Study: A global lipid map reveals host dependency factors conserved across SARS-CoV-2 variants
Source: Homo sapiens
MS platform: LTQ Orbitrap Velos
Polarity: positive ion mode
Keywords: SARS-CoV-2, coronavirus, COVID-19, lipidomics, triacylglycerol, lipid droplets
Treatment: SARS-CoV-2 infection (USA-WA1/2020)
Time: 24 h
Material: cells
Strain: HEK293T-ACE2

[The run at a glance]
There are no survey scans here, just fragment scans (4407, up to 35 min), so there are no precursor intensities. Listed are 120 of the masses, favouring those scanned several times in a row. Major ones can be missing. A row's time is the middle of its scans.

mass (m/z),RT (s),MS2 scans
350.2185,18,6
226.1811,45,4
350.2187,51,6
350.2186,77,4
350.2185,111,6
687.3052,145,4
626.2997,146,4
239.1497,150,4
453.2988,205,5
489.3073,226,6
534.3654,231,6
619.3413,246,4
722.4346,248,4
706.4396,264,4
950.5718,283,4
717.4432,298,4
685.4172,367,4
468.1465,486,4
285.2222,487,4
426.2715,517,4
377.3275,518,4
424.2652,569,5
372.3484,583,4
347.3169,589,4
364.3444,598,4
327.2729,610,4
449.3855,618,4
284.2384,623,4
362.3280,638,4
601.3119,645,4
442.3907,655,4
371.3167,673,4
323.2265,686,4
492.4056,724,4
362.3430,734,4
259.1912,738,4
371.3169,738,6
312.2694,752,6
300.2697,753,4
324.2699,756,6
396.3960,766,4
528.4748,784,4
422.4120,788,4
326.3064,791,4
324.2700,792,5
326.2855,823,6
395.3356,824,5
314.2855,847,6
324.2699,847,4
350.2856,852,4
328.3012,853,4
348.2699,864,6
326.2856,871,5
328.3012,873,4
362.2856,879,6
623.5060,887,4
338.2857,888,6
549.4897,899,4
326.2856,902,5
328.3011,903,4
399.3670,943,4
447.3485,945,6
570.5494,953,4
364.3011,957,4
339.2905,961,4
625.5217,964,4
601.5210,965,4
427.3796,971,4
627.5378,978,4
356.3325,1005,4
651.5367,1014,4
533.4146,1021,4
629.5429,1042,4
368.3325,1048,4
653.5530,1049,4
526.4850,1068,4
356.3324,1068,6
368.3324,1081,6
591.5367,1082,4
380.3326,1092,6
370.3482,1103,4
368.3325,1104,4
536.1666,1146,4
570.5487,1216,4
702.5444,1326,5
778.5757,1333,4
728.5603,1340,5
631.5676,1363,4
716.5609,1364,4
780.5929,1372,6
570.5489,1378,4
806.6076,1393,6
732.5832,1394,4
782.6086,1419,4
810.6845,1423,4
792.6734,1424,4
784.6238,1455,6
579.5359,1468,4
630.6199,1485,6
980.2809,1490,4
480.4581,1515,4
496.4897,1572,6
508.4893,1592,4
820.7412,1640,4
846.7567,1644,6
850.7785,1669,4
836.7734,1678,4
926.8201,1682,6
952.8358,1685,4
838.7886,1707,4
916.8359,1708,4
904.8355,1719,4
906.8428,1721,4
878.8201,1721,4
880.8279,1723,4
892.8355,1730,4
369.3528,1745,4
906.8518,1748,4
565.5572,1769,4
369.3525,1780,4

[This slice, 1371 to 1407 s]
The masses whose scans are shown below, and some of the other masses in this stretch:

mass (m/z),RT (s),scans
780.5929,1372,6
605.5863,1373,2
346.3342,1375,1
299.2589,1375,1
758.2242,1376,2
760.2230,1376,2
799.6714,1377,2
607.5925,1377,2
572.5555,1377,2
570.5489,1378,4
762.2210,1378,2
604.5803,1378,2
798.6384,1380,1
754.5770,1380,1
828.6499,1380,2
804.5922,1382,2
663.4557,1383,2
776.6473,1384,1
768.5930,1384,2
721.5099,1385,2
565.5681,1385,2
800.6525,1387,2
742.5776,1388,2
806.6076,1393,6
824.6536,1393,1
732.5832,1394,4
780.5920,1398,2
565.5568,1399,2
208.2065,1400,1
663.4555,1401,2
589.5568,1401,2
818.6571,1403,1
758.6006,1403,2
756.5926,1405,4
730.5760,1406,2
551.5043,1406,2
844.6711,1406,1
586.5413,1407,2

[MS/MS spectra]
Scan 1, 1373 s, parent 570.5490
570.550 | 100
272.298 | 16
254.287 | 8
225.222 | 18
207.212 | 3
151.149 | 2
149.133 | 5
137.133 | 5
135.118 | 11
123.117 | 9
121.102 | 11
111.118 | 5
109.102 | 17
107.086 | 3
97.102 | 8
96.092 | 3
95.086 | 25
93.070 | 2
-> Best ion formula, uncertain: C35H72NO4+. A better scan would help confirm this.
Fragment ions:
93.070 C7H9+
95.086 C7H11+
97.102 C7H13+
107.086 C8H11+
109.102 C8H13+
111.118 C8H15+
121.102 C9H13+
123.117 C9H15+
135.118 C10H15+
137.133 C10H17+
149.133 C11H17+
151.149 C11H19+
207.212 C15H27+
225.222 C15H29O+
570.550 C35H72NO4+ (precursor)

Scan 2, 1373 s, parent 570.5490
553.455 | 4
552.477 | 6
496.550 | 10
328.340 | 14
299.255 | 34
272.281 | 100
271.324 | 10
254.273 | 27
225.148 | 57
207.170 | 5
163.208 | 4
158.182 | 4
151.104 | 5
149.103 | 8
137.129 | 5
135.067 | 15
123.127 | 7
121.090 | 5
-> Best ion formula, uncertain: C35H72NO4+. A better scan would help confirm this. Some main peaks are unassigned, so the spectrum may be mixed.

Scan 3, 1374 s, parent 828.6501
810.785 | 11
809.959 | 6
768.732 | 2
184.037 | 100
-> Best ion formula, uncertain: C47H91NO8P+. A better scan would help confirm this.
Fragment ions:
184.037 C4H11NO5P+

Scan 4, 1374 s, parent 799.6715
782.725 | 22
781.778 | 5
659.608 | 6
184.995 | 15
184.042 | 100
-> Best ion formula, uncertain: C46H92N2O6P+. A better scan would help confirm this.

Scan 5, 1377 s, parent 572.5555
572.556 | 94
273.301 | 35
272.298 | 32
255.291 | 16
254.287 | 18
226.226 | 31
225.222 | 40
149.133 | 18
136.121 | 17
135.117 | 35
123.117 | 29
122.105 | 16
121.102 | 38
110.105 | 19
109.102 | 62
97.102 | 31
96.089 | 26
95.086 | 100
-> Small ions: 149.133 C11H17+, 135.117 C10H15+, 123.117 C9H15+, 121.102 C9H13+, 109.102 C8H13+, 97.102 C7H13+, 95.086 C7H11+. No formula scored well. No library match.

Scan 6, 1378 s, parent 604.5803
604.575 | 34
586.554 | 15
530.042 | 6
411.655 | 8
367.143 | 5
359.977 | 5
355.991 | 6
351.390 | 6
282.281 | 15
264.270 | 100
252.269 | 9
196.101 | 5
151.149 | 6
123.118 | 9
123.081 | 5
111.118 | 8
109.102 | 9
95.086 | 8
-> Small ions: 151.149 C11H19+, 123.118 C9H15+, 123.081 C8H11O+, 111.118 C8H15+, 109.102 C8H13+, 95.086 C7H11+. No formula scored well. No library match.

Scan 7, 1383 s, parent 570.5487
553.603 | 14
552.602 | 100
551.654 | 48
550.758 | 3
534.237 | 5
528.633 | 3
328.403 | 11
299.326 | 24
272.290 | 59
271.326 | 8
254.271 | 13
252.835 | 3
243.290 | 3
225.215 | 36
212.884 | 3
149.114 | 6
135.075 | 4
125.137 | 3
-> Best ion formula, uncertain: C35H72NO4+. A better scan would help confirm this. Some main peaks are unassigned, so the spectrum may be mixed.

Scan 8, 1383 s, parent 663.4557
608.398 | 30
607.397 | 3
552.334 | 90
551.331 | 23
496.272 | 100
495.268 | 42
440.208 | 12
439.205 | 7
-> Likely Tris(2,4-di-tert-butylphenyl)phosphate, CC(C)(C)c1ccc(OP(=O)(Oc2ccc(C(C)(C)C)cc2C(C)(C)C)Oc2ccc(C(C)(C)C)cc2C(C)(C)C)c(C(C)(C)C)c1 (C42H63O4P, [M+H]+).

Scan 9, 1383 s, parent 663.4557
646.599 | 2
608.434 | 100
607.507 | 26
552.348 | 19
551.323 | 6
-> The ion is C42H64O4P+. A better scan would help confirm this.

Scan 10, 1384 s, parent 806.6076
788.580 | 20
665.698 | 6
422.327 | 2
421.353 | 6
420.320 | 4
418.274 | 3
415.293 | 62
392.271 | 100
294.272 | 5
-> The ion is C47H85NO7P+. Likely class: Glycerophospholipids. A better scan would help confirm this.

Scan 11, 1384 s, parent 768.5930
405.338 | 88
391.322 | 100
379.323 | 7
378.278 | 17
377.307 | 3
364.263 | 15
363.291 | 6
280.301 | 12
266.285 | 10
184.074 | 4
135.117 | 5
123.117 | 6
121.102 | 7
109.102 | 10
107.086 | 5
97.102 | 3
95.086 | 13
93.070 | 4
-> Best ion formula, uncertain: C44H83NO7P+. Likely class: Glycerophospholipids.
Fragment ions:
93.070 C7H9+
95.086 C7H11+
107.086 C8H11+
109.102 C8H13+
121.102 C9H13+
123.117 C9H15+
135.117 C10H15+
266.285 C18H36N+
280.301 C19H38N+
363.291 C23H39O3+
364.263 C18H39NO4P+
378.278 C19H41NO4P+
379.323 C24H43O3+
391.322 C25H43O3+
405.338 C26H45O3+

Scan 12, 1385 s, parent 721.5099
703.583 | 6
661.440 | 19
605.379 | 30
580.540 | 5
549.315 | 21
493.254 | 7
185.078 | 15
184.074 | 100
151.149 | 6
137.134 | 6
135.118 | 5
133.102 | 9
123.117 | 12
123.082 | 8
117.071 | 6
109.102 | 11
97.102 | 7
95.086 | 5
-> Small ions: 151.149 C11H19+, 137.134 C10H17+, 135.118 C10H15+, 133.102 C10H13+, 123.117 C9H15+, 117.071 C9H9+, 109.102 C8H13+, 97.102 C7H13+, 95.086 C7H11+. No formula scored well. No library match.

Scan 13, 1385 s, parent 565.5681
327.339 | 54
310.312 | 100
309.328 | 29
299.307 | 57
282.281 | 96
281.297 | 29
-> [M+H]+ of C36H72N2O2; probably N-[2-(hexadecanoylamino)ethyl]octadecanamide, CCCCCCCCCCCCCCCCCC(=O)NCCNC(=O)CCCCCCCCCCCCCCC or a near isomer. Likely class: Fatty Acyls.
Fragment ions:
281.297 C18H37N2+
282.281 C18H36NO+
299.307 C18H39N2O+
309.328 C20H41N2+
310.312 C20H40NO+
327.339 C20H43N2O+

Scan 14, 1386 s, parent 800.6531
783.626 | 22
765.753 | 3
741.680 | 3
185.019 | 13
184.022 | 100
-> Best ion formula, uncertain: C46H91NO7P+. A better scan would help confirm this.

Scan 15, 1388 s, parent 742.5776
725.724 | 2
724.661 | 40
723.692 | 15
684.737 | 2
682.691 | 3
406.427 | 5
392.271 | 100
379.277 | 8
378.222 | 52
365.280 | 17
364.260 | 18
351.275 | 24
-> Best ion formula, uncertain: C42H81NO7P+. A better scan would help confirm this.

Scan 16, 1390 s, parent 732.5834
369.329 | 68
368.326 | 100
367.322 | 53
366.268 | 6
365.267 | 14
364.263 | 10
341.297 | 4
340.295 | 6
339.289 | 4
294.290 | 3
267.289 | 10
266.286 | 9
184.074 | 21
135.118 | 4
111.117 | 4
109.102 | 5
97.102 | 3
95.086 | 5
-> Best ion formula, uncertain: C41H81NO7P+. What was isolated is the M+2 isotope of that ion.

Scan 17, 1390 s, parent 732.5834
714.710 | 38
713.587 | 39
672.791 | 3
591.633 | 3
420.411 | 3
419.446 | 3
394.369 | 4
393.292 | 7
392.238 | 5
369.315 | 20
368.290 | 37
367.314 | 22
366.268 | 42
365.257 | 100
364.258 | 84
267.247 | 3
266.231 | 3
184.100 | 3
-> Best ion formula, uncertain: C41H81NO7P+. What was isolated is the M+2 isotope of that ion.

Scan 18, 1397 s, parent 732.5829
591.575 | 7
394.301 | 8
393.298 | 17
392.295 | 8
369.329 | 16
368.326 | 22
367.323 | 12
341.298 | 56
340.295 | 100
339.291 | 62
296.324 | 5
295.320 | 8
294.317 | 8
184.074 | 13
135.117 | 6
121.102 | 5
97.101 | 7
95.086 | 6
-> Best ion formula, uncertain: C41H81NO7P+. What was isolated is the M+2 isotope of that ion.

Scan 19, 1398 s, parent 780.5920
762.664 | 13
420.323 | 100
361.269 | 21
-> The ion is C45H83NO7P+.

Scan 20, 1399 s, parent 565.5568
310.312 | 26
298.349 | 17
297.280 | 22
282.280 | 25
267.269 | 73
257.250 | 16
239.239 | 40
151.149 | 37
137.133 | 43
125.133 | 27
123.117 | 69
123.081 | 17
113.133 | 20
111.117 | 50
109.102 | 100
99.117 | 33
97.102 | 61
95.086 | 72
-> Ranked ion formulas (unconfirmed): C37H73O3+ 0.78. Top candidate: [M+H]+ of C37H72O3. Assuming C37H73O3+: fragment formulas: 297.280 C19H37O2+, 267.269 C18H35O+, 239.239 C16H31O+, 151.149 C11H19+, 137.133 C10H17+, 125.133 C9H17+, 123.117 C9H15+, 123.081 C8H11O+, 113.133 C8H17+, 111.117 C8H15+, 109.102 C8H13+, 99.117 C7H15+, 97.102 C7H13+, 95.086 C7H11+. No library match.

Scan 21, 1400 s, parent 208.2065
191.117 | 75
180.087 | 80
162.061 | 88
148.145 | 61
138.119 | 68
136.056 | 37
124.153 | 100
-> Best ion formula, uncertain: C14H26N+. Some main peaks are unassigned, so the spectrum may be mixed.

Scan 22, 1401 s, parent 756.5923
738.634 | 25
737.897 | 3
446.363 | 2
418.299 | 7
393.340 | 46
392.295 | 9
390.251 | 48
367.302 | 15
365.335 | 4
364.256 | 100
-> The ion is C43H83NO7P+. Some main peaks are unassigned, so the spectrum may be mixed.

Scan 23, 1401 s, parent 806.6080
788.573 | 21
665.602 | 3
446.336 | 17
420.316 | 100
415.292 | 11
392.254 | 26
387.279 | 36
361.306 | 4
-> Probably PE 42:4, C47H86NO8P, as [M+H-H2O]+.
Fragment ions:
387.279 C24H37NO3+•
788.573 C47H81O7P+•

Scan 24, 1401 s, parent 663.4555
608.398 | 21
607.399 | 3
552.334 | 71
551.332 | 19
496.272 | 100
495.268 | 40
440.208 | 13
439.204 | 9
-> The ion is C42H64O4P+. A better scan would help confirm this.

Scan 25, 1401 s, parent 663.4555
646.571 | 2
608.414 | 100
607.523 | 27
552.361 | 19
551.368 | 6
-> Likely Tris(2,4-di-tert-butylphenyl)phosphate, CC(C)(C)c1ccc(OP(=O)(Oc2ccc(C(C)(C)C)cc2C(C)(C)C)Oc2ccc(C(C)(C)C)cc2C(C)(C)C)c(C(C)(C)C)c1 (C42H63O4P, [M+H]+). Likely class: Organic phosphoric acids and derivatives. A better scan would help confirm this.
Ranked candidates for C42H63O4P [M+H]+:
Tris(2,4-di-tert-butylphenyl)phosphate, CC(C)(C)c1ccc(OP(=O)(Oc2ccc(C(C)(C)C)cc2C(C)(C)C)Oc2ccc(C(C)(C)C)cc2C(C)(C)C)c(C(C)(C)C)c1 78%
not listed 22%
Fragment ions:
551.368 C35H52O3P+

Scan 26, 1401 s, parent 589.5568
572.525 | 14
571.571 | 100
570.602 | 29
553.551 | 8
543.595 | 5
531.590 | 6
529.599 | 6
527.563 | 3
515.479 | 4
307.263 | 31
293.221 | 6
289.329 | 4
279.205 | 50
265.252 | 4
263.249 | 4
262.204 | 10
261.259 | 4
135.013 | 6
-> The ion is C39H73O3+. A better scan would help confirm this. Some main peaks are unassigned, so the spectrum may be mixed.

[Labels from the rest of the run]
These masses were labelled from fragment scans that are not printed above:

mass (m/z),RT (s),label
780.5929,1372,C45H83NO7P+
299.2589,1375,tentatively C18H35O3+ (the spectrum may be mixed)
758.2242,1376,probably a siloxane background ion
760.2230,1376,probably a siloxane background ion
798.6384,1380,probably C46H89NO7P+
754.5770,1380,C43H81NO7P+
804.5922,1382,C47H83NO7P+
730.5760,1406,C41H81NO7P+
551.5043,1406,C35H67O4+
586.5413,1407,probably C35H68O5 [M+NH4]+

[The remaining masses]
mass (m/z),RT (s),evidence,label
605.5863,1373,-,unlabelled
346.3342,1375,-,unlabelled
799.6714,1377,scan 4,tentatively C46H92N2O6P+
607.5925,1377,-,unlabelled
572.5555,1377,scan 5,unlabelled
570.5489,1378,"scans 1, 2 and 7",tentatively C35H72NO4+
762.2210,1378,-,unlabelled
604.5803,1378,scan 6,unlabelled
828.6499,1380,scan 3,tentatively C47H91NO8P+
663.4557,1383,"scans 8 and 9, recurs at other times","likely Tris(2,4-di-tert-butylphenyl)phosphate, C42H63O4P [M+H]+, usually a lab contaminant (perhaps background, or a peak's tail)"
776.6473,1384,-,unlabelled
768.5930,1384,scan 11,tentatively C44H83NO7P+
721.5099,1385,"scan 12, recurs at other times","unlabelled (perhaps background, or a peak's tail)"
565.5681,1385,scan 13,"likely N-[2-(hexadecanoylamino)ethyl]octadecanamide or an isomer, C36H72N2O2 [M+H]+, usually a lab contaminant"
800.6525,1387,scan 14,tentatively C46H91NO7P+
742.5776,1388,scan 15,tentatively C42H81NO7P+
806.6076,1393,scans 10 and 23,"likely PE 42:4, C47H86NO8P [M+H-H2O]+"
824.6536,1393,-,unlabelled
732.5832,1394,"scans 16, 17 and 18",perhaps an isotope peak of C41H81NO7P+
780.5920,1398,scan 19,probably C45H83NO7P+
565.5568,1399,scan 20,unlabelled
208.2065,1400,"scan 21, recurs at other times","tentatively C14H26N+ (the spectrum may be mixed) (perhaps background, or a peak's tail)"
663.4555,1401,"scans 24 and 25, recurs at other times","likely Tris(2,4-di-tert-butylphenyl)phosphate, C42H63O4P [M+H]+, usually a lab contaminant (perhaps background, or a peak's tail)"
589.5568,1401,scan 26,probably C39H73O3+ (the spectrum may be mixed)
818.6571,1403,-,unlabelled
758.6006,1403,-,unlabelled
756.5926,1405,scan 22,probably C43H83NO7P+ (the spectrum may be mixed)
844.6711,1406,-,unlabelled